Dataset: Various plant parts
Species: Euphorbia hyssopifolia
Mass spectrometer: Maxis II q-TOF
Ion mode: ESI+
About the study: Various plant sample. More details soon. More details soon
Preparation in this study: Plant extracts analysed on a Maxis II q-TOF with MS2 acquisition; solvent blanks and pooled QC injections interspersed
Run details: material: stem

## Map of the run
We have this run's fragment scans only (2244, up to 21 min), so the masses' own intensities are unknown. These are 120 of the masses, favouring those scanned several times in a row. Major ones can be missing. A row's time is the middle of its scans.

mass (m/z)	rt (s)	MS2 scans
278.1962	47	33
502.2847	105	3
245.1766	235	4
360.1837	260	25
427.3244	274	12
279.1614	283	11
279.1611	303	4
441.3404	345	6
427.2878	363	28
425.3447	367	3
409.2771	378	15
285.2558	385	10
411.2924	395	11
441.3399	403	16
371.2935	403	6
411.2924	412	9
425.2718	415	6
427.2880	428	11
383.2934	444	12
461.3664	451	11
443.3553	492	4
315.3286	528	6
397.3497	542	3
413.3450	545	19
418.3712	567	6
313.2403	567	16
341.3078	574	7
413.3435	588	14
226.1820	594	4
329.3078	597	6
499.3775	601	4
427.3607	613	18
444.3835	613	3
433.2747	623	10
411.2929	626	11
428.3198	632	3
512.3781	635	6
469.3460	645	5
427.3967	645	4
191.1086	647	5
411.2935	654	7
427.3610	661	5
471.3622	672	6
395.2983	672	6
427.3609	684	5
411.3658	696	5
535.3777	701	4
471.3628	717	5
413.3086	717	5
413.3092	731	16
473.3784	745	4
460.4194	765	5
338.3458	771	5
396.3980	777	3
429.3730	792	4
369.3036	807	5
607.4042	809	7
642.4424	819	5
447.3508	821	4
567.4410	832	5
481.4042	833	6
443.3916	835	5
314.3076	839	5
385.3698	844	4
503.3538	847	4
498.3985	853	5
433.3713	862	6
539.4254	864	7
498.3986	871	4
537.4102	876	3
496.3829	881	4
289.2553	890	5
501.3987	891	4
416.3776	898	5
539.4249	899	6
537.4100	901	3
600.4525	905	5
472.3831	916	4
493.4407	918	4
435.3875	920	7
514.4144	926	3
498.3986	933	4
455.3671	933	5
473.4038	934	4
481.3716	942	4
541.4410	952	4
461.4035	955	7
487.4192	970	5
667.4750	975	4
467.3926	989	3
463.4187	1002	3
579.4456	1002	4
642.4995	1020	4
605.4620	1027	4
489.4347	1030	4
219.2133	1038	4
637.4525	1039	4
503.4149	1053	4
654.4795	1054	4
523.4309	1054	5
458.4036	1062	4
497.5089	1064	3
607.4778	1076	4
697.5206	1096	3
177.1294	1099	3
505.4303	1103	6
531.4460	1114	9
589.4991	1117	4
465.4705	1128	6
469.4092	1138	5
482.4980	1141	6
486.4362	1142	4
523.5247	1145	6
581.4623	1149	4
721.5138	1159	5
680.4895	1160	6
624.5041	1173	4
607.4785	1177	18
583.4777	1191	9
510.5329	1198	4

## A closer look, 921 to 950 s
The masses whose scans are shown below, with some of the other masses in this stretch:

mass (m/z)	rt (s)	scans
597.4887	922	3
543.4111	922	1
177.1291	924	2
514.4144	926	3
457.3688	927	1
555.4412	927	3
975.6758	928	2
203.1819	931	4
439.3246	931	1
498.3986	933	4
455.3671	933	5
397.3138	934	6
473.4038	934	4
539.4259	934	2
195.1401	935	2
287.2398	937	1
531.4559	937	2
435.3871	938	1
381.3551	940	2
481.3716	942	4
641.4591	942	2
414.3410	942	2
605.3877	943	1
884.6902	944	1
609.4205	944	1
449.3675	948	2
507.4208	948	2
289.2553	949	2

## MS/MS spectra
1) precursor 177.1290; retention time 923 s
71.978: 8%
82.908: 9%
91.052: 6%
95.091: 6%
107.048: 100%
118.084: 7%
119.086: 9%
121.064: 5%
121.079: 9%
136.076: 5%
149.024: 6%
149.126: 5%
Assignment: Likely formula C12H16O ([M+H]+, ion C12H17O+). A better scan would help confirm this.
Assigned peaks:
  107.048 C7H7O+
  119.086 C9H11+
  121.064 C8H9O+

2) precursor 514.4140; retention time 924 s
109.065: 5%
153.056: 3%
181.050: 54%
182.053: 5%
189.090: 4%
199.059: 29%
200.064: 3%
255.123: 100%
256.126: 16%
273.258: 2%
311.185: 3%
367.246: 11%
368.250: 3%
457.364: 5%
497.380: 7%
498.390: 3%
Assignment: Likely formula C29H52O6 ([M+NH4]+, ion C29H56NO6+).
Assigned peaks:
  109.065 C7H9O+
  181.050 C9H9O4+
  199.059 C9H11O5+
  255.123 C13H19O5+

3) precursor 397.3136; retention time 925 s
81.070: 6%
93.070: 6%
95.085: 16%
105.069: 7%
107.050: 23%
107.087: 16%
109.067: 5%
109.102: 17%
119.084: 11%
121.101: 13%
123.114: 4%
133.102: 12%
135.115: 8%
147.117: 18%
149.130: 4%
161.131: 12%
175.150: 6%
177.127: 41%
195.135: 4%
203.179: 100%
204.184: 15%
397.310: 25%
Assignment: Tentative composition C27H41O2+. A better scan would help confirm this.
Candidates, with the chance of each:
  delta7-Dafachronic acid, CC(CCCC(C)C1CCC2C3=CCC4CC(=O)CCC4(C)C3CCC21C)C(=O)O as [M+H-H2O]+ (0.17)
  16-Dehydroepicalcitriol, C=C1C(=CC=C2CCCC3(C)C(C(C)CCCC(C)(C)O)=CCC23)CC(O)CC1O as [M+H-H2O]+ (0.03)
  C=C1CCC(O)CC1=CC=C1CCCC2(C)C1CCC2C(C)CC#CC(C)(C)O as [M+H]+ (0.03)
  other (0.77)
Assigned peaks:
  81.070 C6H9+
  93.070 C7H9+
  95.085 C7H11+
  105.069 C8H9+
  107.050 C7H7O+
  109.102 C8H13+
  133.102 C10H13+
  177.127 C12H17O+
  203.179 C15H23+
  397.310 precursor

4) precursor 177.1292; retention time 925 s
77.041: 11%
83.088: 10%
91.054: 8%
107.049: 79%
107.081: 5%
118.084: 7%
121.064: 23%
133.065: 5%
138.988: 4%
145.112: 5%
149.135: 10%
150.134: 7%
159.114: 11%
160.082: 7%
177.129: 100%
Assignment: Likely formula C12H16O ([M+H]+, ion C12H17O+).
Assigned peaks:
  91.054 C7H7+
  107.049 C7H7O+
  133.065 C9H9O+
  177.129 precursor

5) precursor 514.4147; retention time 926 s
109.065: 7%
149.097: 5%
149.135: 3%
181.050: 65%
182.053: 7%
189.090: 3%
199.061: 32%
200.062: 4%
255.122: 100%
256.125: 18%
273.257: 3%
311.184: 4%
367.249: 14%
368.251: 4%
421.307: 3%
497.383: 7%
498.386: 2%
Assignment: Likely formula C29H52O6 ([M+NH4]+, ion C29H56NO6+).
Assigned peaks:
  109.065 C7H9O+
  149.097 C10H13O+
  181.050 C9H9O4+
  199.061 C9H11O5+
  255.122 C13H19O5+
  497.383 C29H53O6+

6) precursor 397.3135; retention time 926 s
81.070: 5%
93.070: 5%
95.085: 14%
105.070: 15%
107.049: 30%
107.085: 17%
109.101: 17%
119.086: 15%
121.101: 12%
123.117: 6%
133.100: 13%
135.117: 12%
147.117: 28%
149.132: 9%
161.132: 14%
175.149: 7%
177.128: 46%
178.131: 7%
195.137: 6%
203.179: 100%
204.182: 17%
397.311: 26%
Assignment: Tentative composition C27H41O2+. A better scan would help confirm this.
Candidates, with the chance of each:
  delta7-Dafachronic acid, CC(CCCC(C)C1CCC2C3=CCC4CC(=O)CCC4(C)C3CCC21C)C(=O)O as [M+H-H2O]+ (0.17)
  16-Dehydroepicalcitriol, C=C1C(=CC=C2CCCC3(C)C(C(C)CCCC(C)(C)O)=CCC23)CC(O)CC1O as [M+H-H2O]+ (0.03)
  C=C1CCC(O)CC1=CC=C1CCCC2(C)C1CCC2C(C)CC#CC(C)(C)O as [M+H]+ (0.03)
  other (0.77)
Assigned peaks:
  81.070 C6H9+
  93.070 C7H9+
  95.085 C7H11+
  105.070 C8H9+
  107.049 C7H7O+
  107.085 C8H11+
  109.101 C8H13+
  119.086 C9H11+
  123.117 C9H15+
  133.100 C10H13+
  135.117 C10H15+
  161.132 C12H17+
  177.128 C12H17O+
  203.179 C15H23+
  397.311 precursor

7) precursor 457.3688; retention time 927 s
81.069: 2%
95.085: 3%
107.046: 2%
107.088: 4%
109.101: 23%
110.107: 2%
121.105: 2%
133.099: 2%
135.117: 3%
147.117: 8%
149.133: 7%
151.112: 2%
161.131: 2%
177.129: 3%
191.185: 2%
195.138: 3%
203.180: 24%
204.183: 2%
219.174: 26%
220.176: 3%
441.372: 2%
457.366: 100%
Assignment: Tentative composition C28H50NaO3+.
Assigned peaks:
  95.085 C7H11+
  107.046 C5H8NaO+
  109.101 C8H13+
  135.117 C10H15+
  151.112 C10H15O+
  195.138 C12H19O2+
  203.180 C15H23+
  219.174 C15H23O+
  457.366 precursor

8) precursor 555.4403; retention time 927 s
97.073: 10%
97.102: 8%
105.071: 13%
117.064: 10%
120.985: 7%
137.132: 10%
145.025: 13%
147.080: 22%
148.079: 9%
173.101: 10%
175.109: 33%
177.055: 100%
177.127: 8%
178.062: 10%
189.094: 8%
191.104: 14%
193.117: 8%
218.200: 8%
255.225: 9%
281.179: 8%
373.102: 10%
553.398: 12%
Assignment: Tentative composition C31H59N2O6+. This ion alone may not settle the call.
Assigned peaks:
  137.132 C10H17+
  145.025 C4H5N2O4+
  147.080 C10H11O+
  175.109 C7H15N2O3+
  177.055 C10H9O3+
  177.127 C12H17O+
  178.062 C10H10O3+•

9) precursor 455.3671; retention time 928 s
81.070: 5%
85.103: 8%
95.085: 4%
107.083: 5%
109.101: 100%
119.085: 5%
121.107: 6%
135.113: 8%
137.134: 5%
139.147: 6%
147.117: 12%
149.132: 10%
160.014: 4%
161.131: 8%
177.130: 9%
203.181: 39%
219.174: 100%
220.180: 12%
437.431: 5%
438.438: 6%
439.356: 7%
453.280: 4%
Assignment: Tentative composition C29H47N2O2+.
Assigned peaks:
  81.070 C6H9+
  95.085 C7H11+
  109.101 C8H13+
  119.085 C9H11+
  135.113 C5H15N2O2+
  219.174 C15H23O+

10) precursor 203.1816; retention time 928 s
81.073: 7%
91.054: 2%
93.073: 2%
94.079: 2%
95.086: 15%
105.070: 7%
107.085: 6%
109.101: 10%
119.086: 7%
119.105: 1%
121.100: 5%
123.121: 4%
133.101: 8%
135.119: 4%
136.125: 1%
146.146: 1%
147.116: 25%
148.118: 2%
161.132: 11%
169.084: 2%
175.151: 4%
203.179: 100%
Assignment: Composition C15H23+; not identified further.
Assigned peaks:
  91.054 C7H7+
  95.086 C7H11+
  105.070 C8H9+
  107.085 C8H11+
  109.101 C8H13+
  119.086 C9H11+
  133.101 C10H13+
  161.132 C12H17+
  203.179 precursor

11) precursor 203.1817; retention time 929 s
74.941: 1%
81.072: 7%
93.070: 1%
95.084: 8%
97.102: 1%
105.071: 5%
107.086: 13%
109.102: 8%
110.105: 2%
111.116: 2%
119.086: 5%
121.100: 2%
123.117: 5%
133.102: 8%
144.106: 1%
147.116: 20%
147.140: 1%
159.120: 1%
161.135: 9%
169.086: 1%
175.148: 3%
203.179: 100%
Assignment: Likely formula C15H24O ([M+H-H2O]+, ion C15H23+). A better scan would help confirm this.
Assigned peaks:
  93.070 C7H9+
  97.102 C7H13+
  105.071 C8H9+
  107.086 C8H11+
  109.102 C8H13+
  119.086 C9H11+
  123.117 C9H15+
  133.102 C10H13+
  175.148 C13H19+
  203.179 precursor

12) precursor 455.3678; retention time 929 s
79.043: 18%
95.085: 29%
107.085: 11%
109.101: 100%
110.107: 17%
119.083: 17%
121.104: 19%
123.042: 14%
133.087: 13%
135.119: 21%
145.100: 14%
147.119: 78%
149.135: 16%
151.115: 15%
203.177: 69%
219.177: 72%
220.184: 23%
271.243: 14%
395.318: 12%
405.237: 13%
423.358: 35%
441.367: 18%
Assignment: Tentative composition C29H47N2O2+. A better scan would help confirm this. Some main peaks are unassigned, so the spectrum may be mixed.

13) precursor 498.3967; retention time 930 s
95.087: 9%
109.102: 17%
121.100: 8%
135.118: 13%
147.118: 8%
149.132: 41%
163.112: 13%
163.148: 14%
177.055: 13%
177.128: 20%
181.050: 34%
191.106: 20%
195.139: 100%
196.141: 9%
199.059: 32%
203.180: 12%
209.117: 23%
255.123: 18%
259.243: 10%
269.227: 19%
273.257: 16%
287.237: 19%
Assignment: Small ions: 163.148 C12H19+, 163.112 C11H15O+, 109.102 C8H13+. No formula scored well. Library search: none.

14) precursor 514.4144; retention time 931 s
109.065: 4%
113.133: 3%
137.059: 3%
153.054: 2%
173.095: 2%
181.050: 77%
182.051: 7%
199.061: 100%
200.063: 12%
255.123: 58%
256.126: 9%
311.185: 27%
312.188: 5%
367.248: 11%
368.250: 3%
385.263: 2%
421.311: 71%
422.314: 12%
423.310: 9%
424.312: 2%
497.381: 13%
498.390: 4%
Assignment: Likely formula C29H52O6 ([M+NH4]+, ion C29H56NO6+).
Assigned peaks:
  109.065 C7H9O+
  181.050 C9H9O4+
  199.061 C9H11O5+
  255.123 C13H19O5+

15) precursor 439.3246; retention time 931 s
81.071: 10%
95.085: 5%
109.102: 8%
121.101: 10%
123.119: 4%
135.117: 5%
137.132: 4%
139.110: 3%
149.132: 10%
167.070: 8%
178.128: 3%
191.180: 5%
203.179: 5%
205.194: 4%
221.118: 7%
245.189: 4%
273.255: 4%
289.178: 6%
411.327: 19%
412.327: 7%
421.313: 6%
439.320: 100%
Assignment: Composition C29H43O3+; not identified further.
Candidates for C29H42O3 [M+H]+, with the chance of each:
  CC(C)=CCCC(C)=CCCC(C)=CCCC1(C)CCc2c(C=O)c(O)c(C)c(C)c2O1 (0.17)
  CC(C)=CCCC(C)=CCCC(C)=CCCC1(C)CCc2c(C)c(OC=O)cc(C)c2O1 (0.03)
  CC(C)=CCCC(C)=CCCC(C)=CCCC1(C)CCc2c(C)c(O)c(C=O)c(C)c2O1 (0.03)
  other (0.77)
Assigned peaks:
  81.071 C6H9+
  95.085 C7H11+
  109.102 C8H13+
  135.117 C10H15+
  137.132 C10H17+
  167.070 C9H11O3+
  191.180 C14H23+
  203.179 C15H23+
  221.118 C13H17O3+
  411.327 C28H43O2+
  439.320 precursor

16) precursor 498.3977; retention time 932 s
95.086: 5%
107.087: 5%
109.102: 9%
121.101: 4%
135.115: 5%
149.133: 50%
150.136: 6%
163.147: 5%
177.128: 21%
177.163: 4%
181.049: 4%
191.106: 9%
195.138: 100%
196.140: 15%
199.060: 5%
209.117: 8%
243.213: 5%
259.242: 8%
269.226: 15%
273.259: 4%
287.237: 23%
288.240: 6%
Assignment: Candidate ion formulas, none certain: C32H52NO3+, score 0.78. Under C32H52NO3+: assigned product ions: 287.237 C20H31O+, 273.259 C20H33+, 269.226 C20H29+, 259.242 C19H31+, 209.117 C12H17O3+, 195.138 C12H19O2+, 191.106 C12H15O2+, 177.163 C13H21+, 177.128 C12H17O+, 109.102 C8H13+, 95.086 C7H11+. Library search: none.

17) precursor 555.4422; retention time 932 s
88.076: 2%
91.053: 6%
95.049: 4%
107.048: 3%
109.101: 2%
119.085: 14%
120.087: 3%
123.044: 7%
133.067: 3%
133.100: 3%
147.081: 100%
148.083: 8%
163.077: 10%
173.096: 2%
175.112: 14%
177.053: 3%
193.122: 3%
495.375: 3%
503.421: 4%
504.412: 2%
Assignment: Small ions: 123.044 C7H7O2+, 119.085 C9H11+. No formula scored well. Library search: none.

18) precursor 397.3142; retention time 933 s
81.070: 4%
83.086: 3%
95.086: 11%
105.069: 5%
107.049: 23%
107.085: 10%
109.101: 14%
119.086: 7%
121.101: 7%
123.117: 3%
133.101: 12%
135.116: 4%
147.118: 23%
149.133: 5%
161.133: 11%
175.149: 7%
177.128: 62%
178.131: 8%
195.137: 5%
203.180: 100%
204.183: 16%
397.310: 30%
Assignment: Candidate ion formulas, none certain: C27H41O2+, score 0.76. Under C27H41O2+: fragments: 203.180 C15H23+, 177.128 C12H17O+, 175.149 C13H19+, 161.133 C12H17+, 135.116 C10H15+, 133.101 C10H13+, 119.086 C9H11+, 109.101 C8H13+, 107.085 C8H11+, 107.049 C7H7O+, 105.069 C8H9+, 95.086 C7H11+, 81.070 C6H9+. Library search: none. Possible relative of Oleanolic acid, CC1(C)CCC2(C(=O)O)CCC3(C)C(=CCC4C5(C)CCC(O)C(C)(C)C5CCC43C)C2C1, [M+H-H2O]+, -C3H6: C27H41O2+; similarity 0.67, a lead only.

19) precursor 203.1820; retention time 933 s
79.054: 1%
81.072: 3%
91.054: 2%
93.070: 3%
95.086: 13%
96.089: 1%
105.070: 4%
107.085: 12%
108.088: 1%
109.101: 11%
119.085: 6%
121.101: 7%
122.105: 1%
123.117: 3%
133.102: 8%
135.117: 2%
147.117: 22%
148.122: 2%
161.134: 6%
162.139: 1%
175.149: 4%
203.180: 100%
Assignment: Composition C15H23+; not identified further.
Assigned peaks:
  79.054 C6H7+
  91.054 C7H7+
  93.070 C7H9+
  95.086 C7H11+
  105.070 C8H9+
  107.085 C8H11+
  109.101 C8H13+
  119.085 C9H11+
  123.117 C9H15+
  133.102 C10H13+
  135.117 C10H15+
  175.149 C13H19+
  203.180 precursor

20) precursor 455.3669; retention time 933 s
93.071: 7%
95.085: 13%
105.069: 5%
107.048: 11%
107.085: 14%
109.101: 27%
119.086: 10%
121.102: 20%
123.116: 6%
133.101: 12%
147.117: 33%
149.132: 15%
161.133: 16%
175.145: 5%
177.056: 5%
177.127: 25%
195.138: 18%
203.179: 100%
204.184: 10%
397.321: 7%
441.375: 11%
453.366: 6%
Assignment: Tentative composition C29H47N2O2+. A better scan would help confirm this.
Assigned peaks:
  93.071 C7H9+
  95.085 C7H11+
  107.085 C8H11+
  109.101 C8H13+
  119.086 C9H11+
  133.101 C10H13+
  161.133 C12H17+
  177.127 C12H17O+
  195.138 C12H19O2+
  203.179 C15H23+
  397.321 C26H41N2O+

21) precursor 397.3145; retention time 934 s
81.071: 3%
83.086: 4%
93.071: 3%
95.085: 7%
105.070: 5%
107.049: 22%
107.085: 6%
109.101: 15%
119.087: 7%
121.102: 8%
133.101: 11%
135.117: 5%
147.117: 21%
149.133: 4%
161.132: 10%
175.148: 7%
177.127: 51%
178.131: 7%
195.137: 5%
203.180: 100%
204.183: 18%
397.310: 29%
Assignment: Candidate ion formulas, none certain: C27H41O2+, score 0.51. Under C27H41O2+: assigned product ions: 203.180 C15H23+, 177.127 C12H17O+, 175.148 C13H19+, 161.132 C12H17+, 135.117 C10H15+, 133.101 C10H13+, 119.087 C9H11+, 109.101 C8H13+, 107.085 C8H11+, 107.049 C7H7O+, 105.070 C8H9+, 95.085 C7H11+, 83.086 C6H11+. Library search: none.

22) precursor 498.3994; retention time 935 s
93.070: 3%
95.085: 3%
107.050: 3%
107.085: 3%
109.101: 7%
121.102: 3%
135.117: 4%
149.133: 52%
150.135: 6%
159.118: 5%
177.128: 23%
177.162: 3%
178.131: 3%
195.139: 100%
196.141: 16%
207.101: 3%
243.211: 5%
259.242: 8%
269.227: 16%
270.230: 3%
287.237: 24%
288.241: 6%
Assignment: Tentative composition C32H52NO3+. This ion alone may not settle the call.
Assigned peaks:
  109.101 C8H13+
  135.117 C10H15+
  159.118 C12H15+
  177.128 C12H17O+
  195.139 C12H19O2+
  243.211 C18H27+
  259.242 C19H31+
  269.227 C20H29+
  287.237 C20H31O+

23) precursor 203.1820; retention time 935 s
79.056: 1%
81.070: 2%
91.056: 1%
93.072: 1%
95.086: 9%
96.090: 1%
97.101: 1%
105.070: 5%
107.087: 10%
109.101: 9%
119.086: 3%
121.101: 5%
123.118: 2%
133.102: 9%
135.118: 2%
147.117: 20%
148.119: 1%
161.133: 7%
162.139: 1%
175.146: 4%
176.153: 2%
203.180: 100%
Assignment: Composition C15H23+; not identified further.
Assigned peaks:
  81.070 C6H9+
  95.086 C7H11+
  105.070 C8H9+
  107.087 C8H11+
  109.101 C8H13+
  119.086 C9H11+
  123.118 C9H15+
  133.102 C10H13+
  135.118 C10H15+
  161.133 C12H17+
  203.180 precursor

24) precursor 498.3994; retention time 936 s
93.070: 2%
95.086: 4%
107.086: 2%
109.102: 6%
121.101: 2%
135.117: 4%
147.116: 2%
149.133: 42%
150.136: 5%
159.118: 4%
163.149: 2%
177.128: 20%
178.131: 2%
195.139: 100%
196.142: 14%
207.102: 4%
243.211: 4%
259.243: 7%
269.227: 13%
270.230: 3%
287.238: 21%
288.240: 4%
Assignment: Tentative composition C32H52NO3+. This ion alone may not settle the call.
Assigned peaks:
  109.102 C8H13+
  159.118 C12H15+
  177.128 C12H17O+
  195.139 C12H19O2+
  243.211 C18H27+
  259.243 C19H31+
  269.227 C20H29+
  287.238 C20H31O+

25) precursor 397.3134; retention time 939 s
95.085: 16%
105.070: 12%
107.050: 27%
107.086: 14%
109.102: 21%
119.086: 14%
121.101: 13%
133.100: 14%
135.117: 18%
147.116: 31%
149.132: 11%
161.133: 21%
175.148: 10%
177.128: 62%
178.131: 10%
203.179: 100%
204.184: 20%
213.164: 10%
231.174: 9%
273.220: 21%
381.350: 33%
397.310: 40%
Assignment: Composition C27H41O2+; not identified further. A better scan would help confirm this.
Assigned peaks:
  95.085 C7H11+
  105.070 C8H9+
  107.050 C7H7O+
  107.086 C8H11+
  109.102 C8H13+
  119.086 C9H11+
  133.100 C10H13+
  135.117 C10H15+
  161.133 C12H17+
  175.148 C13H19+
  177.128 C12H17O+
  203.179 C15H23+
  213.164 C16H21+
  231.174 C16H23O+
  273.220 C19H29O+
  397.310 precursor

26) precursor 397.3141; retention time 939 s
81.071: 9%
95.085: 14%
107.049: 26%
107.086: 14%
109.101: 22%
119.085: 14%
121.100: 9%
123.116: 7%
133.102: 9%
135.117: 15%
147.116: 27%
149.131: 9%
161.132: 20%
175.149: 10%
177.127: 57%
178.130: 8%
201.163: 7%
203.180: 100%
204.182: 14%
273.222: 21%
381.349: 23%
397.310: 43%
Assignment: Tentative composition C27H41O2+. A better scan would help confirm this.
Assigned peaks:
  81.071 C6H9+
  95.085 C7H11+
  107.049 C7H7O+
  107.086 C8H11+
  109.101 C8H13+
  135.117 C10H15+
  161.132 C12H17+
  177.127 C12H17O+
  201.163 C15H21+
  203.180 C15H23+
  273.222 C19H29O+
  397.310 precursor

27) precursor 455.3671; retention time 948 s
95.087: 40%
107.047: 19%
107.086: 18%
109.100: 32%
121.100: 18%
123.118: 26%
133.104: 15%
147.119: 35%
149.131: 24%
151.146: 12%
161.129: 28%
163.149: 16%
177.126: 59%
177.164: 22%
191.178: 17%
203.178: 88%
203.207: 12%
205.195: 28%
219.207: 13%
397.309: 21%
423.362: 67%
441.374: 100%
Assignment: Composition C29H47N2O2+; not identified further. This ion alone may not settle the call.

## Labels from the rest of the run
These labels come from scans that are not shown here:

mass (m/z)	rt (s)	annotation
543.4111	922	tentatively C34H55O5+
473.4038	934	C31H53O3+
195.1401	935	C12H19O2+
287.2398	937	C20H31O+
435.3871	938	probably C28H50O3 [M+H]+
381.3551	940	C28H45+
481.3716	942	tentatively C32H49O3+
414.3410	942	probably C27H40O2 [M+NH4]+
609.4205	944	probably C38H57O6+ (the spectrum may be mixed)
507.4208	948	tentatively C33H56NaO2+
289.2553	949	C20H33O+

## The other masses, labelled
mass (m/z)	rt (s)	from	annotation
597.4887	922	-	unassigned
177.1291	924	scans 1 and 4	probably C12H16O [M+H]+
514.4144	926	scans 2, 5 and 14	probably C29H52O6 [M+NH4]+
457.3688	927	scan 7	tentatively C28H50NaO3+
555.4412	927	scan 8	tentatively C31H59N2O6+
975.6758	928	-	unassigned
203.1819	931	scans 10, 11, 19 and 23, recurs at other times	probably C15H24O [M+H-H2O]+ (perhaps background, or a peak's tail)
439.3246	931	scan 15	C29H43O3+
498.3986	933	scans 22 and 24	tentatively C32H52NO3+
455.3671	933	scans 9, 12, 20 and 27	tentatively C29H47N2O2+
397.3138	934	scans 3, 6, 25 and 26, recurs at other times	tentatively C27H41O2+ (perhaps background, or a peak's tail)
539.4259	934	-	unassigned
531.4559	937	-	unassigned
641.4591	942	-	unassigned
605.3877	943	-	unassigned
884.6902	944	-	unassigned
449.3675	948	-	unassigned